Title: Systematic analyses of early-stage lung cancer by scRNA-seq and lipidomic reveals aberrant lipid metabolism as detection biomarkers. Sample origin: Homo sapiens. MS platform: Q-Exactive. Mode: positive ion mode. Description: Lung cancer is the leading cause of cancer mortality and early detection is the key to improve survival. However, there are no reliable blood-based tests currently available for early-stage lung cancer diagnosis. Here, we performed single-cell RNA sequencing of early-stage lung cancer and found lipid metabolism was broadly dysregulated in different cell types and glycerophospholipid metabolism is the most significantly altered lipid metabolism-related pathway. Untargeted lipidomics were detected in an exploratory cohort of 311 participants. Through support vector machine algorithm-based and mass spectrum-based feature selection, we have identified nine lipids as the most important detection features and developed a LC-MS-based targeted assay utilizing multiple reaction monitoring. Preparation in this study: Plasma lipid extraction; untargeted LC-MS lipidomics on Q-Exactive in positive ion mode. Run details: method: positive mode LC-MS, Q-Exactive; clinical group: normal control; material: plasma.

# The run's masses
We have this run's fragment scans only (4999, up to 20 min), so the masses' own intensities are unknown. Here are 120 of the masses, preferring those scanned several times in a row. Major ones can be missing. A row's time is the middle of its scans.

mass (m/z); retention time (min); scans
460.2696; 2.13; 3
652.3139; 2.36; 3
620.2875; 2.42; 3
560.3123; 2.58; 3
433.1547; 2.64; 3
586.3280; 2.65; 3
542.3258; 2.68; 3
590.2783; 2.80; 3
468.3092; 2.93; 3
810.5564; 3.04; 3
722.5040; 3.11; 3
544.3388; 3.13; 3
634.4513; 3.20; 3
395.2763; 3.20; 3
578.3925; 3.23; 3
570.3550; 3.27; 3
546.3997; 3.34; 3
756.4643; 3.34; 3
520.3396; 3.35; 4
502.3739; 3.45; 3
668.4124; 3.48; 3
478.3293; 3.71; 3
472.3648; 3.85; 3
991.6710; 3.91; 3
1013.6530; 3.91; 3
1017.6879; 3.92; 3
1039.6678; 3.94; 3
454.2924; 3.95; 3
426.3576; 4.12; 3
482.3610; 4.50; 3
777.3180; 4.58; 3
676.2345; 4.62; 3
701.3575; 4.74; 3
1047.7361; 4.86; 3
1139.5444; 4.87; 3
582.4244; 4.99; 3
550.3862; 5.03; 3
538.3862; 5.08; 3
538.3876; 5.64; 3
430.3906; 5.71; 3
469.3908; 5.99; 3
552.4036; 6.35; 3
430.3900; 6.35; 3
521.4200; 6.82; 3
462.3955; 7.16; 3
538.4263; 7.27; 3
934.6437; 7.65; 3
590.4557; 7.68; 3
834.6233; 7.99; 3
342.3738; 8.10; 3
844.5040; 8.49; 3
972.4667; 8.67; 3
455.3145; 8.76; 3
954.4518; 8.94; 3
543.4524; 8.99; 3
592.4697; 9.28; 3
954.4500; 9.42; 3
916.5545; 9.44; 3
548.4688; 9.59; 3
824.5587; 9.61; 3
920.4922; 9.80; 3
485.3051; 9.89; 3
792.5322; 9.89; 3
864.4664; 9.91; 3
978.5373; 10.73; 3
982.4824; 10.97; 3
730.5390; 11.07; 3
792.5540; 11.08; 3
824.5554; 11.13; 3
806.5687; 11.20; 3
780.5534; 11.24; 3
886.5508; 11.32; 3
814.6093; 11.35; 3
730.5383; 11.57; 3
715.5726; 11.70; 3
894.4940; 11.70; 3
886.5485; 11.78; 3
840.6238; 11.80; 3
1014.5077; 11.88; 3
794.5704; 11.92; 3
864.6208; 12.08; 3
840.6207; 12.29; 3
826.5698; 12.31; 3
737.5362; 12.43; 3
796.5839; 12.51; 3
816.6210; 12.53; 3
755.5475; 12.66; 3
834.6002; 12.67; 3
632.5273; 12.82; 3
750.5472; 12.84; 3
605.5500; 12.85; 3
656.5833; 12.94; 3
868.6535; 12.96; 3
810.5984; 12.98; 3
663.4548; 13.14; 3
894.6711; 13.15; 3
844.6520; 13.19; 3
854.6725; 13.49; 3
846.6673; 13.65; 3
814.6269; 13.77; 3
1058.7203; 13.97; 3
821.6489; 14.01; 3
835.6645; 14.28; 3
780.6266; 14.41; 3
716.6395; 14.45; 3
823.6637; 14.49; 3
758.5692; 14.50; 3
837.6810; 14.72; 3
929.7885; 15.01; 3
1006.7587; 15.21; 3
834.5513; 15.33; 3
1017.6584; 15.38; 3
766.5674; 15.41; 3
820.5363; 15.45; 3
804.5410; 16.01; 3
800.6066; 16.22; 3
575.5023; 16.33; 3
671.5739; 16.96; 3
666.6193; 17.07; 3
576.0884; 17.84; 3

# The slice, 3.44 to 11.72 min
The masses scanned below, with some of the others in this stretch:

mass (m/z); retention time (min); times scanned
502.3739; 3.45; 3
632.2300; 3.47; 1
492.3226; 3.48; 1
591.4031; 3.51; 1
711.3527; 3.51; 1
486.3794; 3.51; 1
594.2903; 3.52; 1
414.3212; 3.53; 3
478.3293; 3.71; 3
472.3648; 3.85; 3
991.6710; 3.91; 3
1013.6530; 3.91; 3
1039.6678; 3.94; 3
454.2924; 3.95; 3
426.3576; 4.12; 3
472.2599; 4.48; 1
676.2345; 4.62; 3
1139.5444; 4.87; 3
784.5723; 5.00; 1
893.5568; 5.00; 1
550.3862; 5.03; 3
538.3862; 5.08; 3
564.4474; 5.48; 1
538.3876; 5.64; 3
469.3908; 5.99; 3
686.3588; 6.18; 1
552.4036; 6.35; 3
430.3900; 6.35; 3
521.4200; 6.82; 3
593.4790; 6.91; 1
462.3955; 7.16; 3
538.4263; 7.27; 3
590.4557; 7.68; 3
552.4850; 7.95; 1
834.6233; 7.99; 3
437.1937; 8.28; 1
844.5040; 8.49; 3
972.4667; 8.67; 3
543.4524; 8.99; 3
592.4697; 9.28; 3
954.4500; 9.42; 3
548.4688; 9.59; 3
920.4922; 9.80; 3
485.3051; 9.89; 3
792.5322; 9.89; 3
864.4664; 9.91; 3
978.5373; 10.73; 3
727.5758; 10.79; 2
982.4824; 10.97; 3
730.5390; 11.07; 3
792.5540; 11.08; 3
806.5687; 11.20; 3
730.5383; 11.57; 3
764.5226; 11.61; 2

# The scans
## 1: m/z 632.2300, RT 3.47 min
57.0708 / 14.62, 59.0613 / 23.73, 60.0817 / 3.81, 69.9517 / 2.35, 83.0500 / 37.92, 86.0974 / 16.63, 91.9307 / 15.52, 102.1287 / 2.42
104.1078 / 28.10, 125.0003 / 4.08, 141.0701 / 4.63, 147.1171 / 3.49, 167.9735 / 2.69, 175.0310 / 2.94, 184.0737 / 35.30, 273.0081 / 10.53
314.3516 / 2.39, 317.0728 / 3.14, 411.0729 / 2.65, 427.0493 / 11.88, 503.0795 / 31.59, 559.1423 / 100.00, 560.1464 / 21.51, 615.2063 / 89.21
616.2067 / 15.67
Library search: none. Candidate ion formulas, none certain: C27H36F2N3O12+, score 0.43; C30H35FN3O11+, score 0.09. Losses from the precursor: NH3 to 615.2063. Small ions: 104.1078 C5H14NO+, 86.0974 C5H12N+, 59.0613 C2H7N2+, 57.0708 C4H9+. Often a marker: 104.1078 (choline); isomers are possible.

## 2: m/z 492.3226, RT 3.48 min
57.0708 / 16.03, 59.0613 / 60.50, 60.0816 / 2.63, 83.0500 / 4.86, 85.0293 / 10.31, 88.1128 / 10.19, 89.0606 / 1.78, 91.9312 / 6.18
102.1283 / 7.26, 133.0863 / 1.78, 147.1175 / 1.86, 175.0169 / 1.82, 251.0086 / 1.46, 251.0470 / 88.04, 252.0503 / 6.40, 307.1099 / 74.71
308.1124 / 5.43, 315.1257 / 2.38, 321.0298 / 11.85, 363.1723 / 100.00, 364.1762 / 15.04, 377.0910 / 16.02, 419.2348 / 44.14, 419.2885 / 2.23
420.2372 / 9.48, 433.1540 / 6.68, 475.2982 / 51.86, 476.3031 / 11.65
Likely formula C28H43O4P ([M+NH4]+, ion C28H47NO4P+). Confidence 0.86. Likely class: Organic phosphoric acids and derivatives.
Chance of each structure for C28H43O4P [M+NH4]+: bis(2,4-ditert-butylphenyl) hydrogen phosphate, CC(C)(C)c1ccc(OP(=O)(O)Oc2ccc(C(C)(C)C)cc2C(C)(C)C)c(C(C)(C)C)c1, p=0.50; bis(3,5-ditert-butylphenyl) hydrogen phosphate, CC(C)(C)c1cc(OP(=O)(O)Oc2cc(C(C)(C)C)cc(C(C)(C)C)c2)cc(C(C)(C)C)c1, p=0.04; bis(2,6-ditert-butylphenyl) hydrogen phosphate, CC(C)(C)c1cccc(C(C)(C)C)c1OP(=O)(O)Oc1c(C(C)(C)C)cccc1C(C)(C)C, p=0.04; bis(2,3-ditert-butylphenyl) hydrogen phosphate, CC(C)(C)c1cccc(OP(=O)(O)Oc2cccc(C(C)(C)C)c2C(C)(C)C)c1C(C)(C)C, p=0.04; something else, p=0.38
Annotated peaks: 475.2982 C28H44O4P+ (loss of NH3); 419.2348 C24H36O4P+ (loss of C4H11N); 363.1723 C20H28O4P+; 307.1099 C16H20O4P+; 251.0470 C12H12O4P+; 83.0500 C5H7O+; 57.0708 C4H9+

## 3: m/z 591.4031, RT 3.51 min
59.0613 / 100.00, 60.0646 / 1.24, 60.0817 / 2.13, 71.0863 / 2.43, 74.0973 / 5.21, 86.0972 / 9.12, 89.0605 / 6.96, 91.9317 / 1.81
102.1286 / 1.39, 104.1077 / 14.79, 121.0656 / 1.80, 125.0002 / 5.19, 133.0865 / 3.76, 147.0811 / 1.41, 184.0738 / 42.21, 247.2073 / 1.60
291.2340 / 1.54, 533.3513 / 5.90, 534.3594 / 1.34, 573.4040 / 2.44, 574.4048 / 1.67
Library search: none. No formula scored well. Small ions: 104.1077 C5H14NO+, 89.0605 C4H9O2+, 86.0972 C5H12N+, 74.0973 C4H12N+, 59.0613 C2H7N2+.

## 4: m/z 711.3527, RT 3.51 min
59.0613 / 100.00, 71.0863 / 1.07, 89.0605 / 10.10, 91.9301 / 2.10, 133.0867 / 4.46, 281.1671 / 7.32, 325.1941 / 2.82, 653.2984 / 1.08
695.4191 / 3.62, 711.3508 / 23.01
Ion formula probably C35H57N2O9P2+. Another ion of the same compound would help confirm this. Confidence 0.50.
Annotated peaks: 711.3508 precursor; 59.0613 C2H7N2+

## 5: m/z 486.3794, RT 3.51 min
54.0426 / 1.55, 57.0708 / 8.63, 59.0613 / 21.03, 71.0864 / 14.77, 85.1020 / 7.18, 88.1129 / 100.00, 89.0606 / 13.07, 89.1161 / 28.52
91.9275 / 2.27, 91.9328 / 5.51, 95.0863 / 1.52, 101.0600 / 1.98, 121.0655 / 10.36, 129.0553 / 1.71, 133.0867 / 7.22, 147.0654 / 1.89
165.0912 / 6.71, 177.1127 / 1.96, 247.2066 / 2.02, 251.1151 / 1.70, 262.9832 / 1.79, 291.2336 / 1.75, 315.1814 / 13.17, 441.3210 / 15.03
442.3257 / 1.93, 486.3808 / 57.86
Ion formula probably C27H52NO6+. Confidence 0.58.
Annotated peaks: 486.3808 precursor; 441.3210 C25H45O6+ (loss of C2H7N); 315.1814 C16H27O6+; 165.0912 C10H13O2+; 121.0655 C8H9O+; 85.1020 C6H13+; 71.0864 C5H11+; 57.0708 C4H9+

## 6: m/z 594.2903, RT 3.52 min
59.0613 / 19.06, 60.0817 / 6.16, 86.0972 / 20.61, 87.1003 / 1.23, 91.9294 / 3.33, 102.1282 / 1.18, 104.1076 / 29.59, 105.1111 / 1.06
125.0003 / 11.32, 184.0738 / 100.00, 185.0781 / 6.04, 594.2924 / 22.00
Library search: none. No formula scored well. Small ions: 104.1076 C5H14NO+, 86.0972 C5H12N+, 60.0817 C3H10N+, 59.0613 C2H7N2+. Often a marker: 104.1076 (choline); isomers are possible.

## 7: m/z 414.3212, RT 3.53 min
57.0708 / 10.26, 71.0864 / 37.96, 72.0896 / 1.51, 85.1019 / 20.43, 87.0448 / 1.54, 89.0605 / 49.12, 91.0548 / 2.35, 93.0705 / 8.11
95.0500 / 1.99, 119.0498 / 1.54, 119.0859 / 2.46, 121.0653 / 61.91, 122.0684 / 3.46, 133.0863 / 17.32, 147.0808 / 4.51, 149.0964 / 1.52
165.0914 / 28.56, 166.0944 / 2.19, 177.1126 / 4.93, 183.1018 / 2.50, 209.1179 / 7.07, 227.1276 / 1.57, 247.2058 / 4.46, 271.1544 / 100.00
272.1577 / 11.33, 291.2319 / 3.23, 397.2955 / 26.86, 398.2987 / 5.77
Likely formula C23H40O5 ([M+NH4]+, ion C23H44NO5+). Confidence 0.98.
Annotated peaks: 397.2955 C23H41O5+ (loss of NH3); 271.1544 C14H23O5+; 209.1179 C12H17O3+; 165.0914 C10H13O2+; 147.0808 C10H11O+; 121.0653 C8H9O+; 93.0705 C7H9+; 85.1019 C6H13+; 71.0864 C5H11+; 57.0708 C4H9+

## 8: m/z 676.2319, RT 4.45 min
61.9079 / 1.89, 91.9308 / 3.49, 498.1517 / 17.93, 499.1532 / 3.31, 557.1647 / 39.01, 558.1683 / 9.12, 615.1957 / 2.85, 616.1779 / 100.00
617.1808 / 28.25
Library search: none. Candidate ion formulas, none certain: C25H42NO20+, score 0.26.

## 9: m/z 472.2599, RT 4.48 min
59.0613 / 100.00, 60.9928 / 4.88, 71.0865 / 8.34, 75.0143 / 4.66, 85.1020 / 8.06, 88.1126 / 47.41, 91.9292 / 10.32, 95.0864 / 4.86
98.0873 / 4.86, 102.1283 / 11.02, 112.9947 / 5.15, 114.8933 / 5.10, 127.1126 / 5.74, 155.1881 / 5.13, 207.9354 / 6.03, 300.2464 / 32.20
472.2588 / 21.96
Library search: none. Candidate ion formulas, none certain: C29H34N3O3+, score 0.21. Small ions: 102.1283 C6H16N+, 88.1126 C5H14N+, 85.1020 C6H13+, 71.0865 C5H11+, 59.0613 C2H7N2+.

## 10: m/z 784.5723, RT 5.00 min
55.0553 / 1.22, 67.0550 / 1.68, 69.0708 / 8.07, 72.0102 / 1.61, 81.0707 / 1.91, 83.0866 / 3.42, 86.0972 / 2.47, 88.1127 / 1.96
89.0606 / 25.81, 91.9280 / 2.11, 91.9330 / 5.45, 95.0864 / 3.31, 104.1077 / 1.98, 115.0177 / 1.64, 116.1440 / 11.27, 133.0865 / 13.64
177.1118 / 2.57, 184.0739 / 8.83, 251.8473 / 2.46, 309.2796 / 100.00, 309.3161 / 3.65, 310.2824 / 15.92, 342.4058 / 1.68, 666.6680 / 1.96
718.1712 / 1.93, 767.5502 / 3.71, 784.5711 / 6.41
Likely formula C40H78O13 ([M+NH4]+, ion C40H82NO13+). Confidence 0.95.
Chance of each structure for C40H78O13 [M+NH4]+: CCCCCCCCC=CCCCCCCCC(=O)OCCOCCOCCOCCOCCOCCOCCOCCOCCOCCOCCO (in silico), p=0.20; something else, p=0.80
Annotated peaks: 309.2796 C20H37O2+; 133.0865 C6H13O3+; 89.0606 C4H9O2+; 69.0708 C5H9+

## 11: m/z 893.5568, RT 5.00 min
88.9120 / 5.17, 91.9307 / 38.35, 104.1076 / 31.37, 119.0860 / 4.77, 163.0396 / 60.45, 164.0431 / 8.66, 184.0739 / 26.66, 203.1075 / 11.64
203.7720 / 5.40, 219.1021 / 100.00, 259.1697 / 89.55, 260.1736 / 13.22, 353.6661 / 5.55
Ion formula probably C44H86KO15+. Another ion of the same compound would help confirm this. Confidence 0.68.
Annotated peaks: 259.1697 C17H23O2+; 219.1021 C13H15O3+; 203.1075 C13H15O2+; 163.0396 C9H7O3+; 119.0860 C9H11+

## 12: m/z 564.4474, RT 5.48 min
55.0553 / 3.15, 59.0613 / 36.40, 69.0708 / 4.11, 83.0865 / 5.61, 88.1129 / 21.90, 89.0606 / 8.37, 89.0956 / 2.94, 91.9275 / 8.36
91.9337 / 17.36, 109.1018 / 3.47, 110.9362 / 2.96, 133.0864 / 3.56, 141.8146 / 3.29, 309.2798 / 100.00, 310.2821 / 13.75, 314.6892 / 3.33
The ion is C30H62NO8+. Confidence 0.99. Likely class: Fatty Acyls.
Annotated peaks: 309.2798 C20H37O2+; 83.0865 C6H11+; 69.0708 C5H9+

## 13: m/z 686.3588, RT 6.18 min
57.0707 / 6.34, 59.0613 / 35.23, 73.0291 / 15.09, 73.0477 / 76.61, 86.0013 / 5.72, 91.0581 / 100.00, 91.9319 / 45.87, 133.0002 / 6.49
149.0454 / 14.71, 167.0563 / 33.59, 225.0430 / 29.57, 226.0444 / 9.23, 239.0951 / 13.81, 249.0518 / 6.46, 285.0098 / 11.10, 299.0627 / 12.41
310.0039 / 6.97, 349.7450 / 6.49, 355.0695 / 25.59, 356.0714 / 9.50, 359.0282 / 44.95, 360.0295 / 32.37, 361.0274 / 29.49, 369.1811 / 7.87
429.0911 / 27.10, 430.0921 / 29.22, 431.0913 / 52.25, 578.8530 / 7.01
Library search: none. No formula scored well. Small ions: 73.0291 C3H5O2+, 59.0613 C2H7N2+, 57.0707 C4H9+.

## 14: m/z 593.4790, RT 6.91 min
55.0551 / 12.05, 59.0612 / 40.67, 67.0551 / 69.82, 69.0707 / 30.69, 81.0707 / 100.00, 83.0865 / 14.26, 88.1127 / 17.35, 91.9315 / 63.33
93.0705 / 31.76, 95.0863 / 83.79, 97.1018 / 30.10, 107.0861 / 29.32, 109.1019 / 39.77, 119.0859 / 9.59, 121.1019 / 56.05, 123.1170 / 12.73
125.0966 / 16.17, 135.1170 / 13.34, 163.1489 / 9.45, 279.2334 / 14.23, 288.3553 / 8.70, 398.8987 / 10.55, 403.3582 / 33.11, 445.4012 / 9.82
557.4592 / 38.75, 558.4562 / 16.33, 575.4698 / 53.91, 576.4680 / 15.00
Ion formula probably C36H65O6+. Confidence 0.76.
Annotated peaks: 575.4698 C36H63O5+ (loss of H2O); 557.4592 C36H61O4+ (loss of 2 H2O); 403.3582 C27H47O2+; 279.2334 C18H31O2+; 163.1489 C12H19+; 135.1170 C10H15+; 125.0966 C8H13O+; 123.1170 C9H15+; 121.1019 C9H13+; 119.0859 C9H11+; 109.1019 C8H13+; 107.0861 C8H11+; 97.1018 C7H13+; 95.0863 C7H11+; 93.0705 C7H9+; 83.0865 C6H11+; 81.0707 C6H9+; 69.0707 C5H9+; 67.0551 C5H7+; 55.0551 C4H7+

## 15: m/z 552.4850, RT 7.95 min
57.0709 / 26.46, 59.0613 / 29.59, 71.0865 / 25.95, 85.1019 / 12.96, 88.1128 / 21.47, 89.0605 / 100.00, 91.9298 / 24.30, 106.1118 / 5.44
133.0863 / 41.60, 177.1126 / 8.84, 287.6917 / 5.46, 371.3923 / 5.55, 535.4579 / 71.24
The ion is C30H66NO7+. Confidence 0.91. Likely class: Organooxygen compounds.
Annotated peaks: 535.4579 C30H63O7+ (loss of NH3); 371.3923 C24H51O2+; 85.1019 C6H13+; 71.0865 C5H11+; 57.0709 C4H9+

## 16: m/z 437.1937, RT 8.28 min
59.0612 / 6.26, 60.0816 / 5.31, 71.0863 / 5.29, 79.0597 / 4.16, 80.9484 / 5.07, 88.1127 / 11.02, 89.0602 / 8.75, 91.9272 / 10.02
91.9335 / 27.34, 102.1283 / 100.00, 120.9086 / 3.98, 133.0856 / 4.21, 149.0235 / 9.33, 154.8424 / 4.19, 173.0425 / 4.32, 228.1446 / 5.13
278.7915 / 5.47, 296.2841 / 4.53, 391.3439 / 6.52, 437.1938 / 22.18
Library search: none. No formula scored well. Small ions: 102.1283 C6H16N+, 89.0602 C4H9O2+, 88.1127 C5H14N+, 71.0863 C5H11+, 60.0816 C3H10N+, 59.0612 C2H7N2+.

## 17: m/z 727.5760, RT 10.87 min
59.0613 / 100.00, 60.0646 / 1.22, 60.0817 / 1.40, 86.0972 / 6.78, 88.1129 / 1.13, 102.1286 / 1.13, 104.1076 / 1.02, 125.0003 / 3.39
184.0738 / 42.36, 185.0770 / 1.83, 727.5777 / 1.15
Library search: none. Candidate ion formulas, none certain: C41H80N2O6P+, score 0.31. Small ions: 86.0972 C5H12N+, 59.0613 C2H7N2+.

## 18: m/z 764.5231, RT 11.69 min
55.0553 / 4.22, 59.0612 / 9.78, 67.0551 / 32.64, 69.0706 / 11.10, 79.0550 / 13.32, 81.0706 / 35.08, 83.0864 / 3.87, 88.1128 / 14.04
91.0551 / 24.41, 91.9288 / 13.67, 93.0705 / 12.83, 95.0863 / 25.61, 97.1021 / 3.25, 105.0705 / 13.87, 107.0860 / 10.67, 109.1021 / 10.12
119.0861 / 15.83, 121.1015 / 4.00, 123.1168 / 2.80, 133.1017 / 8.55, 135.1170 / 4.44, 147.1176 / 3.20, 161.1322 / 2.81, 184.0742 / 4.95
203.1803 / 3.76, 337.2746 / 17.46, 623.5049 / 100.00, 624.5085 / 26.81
Level 3: PE 38:6 | C43H74NO8P | [M+H]+. Only the total of carbons and double bonds is known.
Annotated peaks: 337.2746 C21H37O3+; 135.1170 C10H15+; 133.1017 C10H13+; 119.0861 C9H11+; 109.1021 C8H13+; 107.0860 C8H11+; 105.0705 C8H9+; 95.0863 C7H11+; 93.0705 C7H9+; 91.0551 C7H7+; 88.1128 C5H14N+; 81.0706 C6H9+; 79.0550 C6H7+; 69.0706 C5H9+; 67.0551 C5H7+; 55.0553 C4H7+

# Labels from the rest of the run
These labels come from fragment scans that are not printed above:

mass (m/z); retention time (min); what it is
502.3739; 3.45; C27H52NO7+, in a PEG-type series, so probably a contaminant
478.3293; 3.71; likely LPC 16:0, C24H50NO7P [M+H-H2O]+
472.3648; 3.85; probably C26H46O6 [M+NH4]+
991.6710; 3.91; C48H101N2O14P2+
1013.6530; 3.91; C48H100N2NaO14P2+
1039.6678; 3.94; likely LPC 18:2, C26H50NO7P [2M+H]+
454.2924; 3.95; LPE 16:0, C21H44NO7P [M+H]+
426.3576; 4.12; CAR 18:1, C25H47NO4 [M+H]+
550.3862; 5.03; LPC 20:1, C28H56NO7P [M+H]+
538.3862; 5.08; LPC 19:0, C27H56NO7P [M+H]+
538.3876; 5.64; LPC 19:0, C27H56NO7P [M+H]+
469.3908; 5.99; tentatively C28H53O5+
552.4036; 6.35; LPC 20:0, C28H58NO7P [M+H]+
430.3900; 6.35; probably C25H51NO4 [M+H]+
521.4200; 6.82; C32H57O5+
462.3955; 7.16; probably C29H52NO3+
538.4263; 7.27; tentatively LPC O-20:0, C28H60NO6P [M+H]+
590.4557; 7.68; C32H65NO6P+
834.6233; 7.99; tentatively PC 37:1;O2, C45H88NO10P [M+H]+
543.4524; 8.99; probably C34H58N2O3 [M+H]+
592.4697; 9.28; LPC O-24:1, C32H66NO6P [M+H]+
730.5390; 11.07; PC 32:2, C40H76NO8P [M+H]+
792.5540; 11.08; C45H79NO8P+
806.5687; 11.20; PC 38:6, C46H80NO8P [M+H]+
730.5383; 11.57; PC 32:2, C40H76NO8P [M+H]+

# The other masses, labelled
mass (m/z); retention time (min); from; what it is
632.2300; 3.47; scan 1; unlabelled
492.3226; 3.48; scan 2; probably C28H43O4P [M+NH4]+
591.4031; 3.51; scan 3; unlabelled
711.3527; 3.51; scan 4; tentatively C35H57N2O9P2+
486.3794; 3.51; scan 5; tentatively C27H52NO6+
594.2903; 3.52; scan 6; unlabelled
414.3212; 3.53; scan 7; probably C23H40O5 [M+NH4]+, in a PEG-type series, so probably a contaminant
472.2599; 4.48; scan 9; unlabelled
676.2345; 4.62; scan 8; unlabelled
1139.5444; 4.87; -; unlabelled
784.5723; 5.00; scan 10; probably C40H78O13 [M+NH4]+
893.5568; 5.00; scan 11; tentatively C44H86KO15+
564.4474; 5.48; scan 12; C30H62NO8+
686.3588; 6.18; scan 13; unlabelled
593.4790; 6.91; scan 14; tentatively C36H65O6+
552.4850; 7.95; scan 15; C30H66NO7+
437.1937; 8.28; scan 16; unlabelled
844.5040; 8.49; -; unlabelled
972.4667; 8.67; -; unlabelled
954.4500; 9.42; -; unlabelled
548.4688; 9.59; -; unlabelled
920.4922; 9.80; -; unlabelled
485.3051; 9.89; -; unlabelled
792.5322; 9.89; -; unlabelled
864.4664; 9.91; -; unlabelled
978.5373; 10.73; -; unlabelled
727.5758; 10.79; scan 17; unlabelled
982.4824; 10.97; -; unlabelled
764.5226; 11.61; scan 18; PE 38:6, C43H74NO8P [M+H]+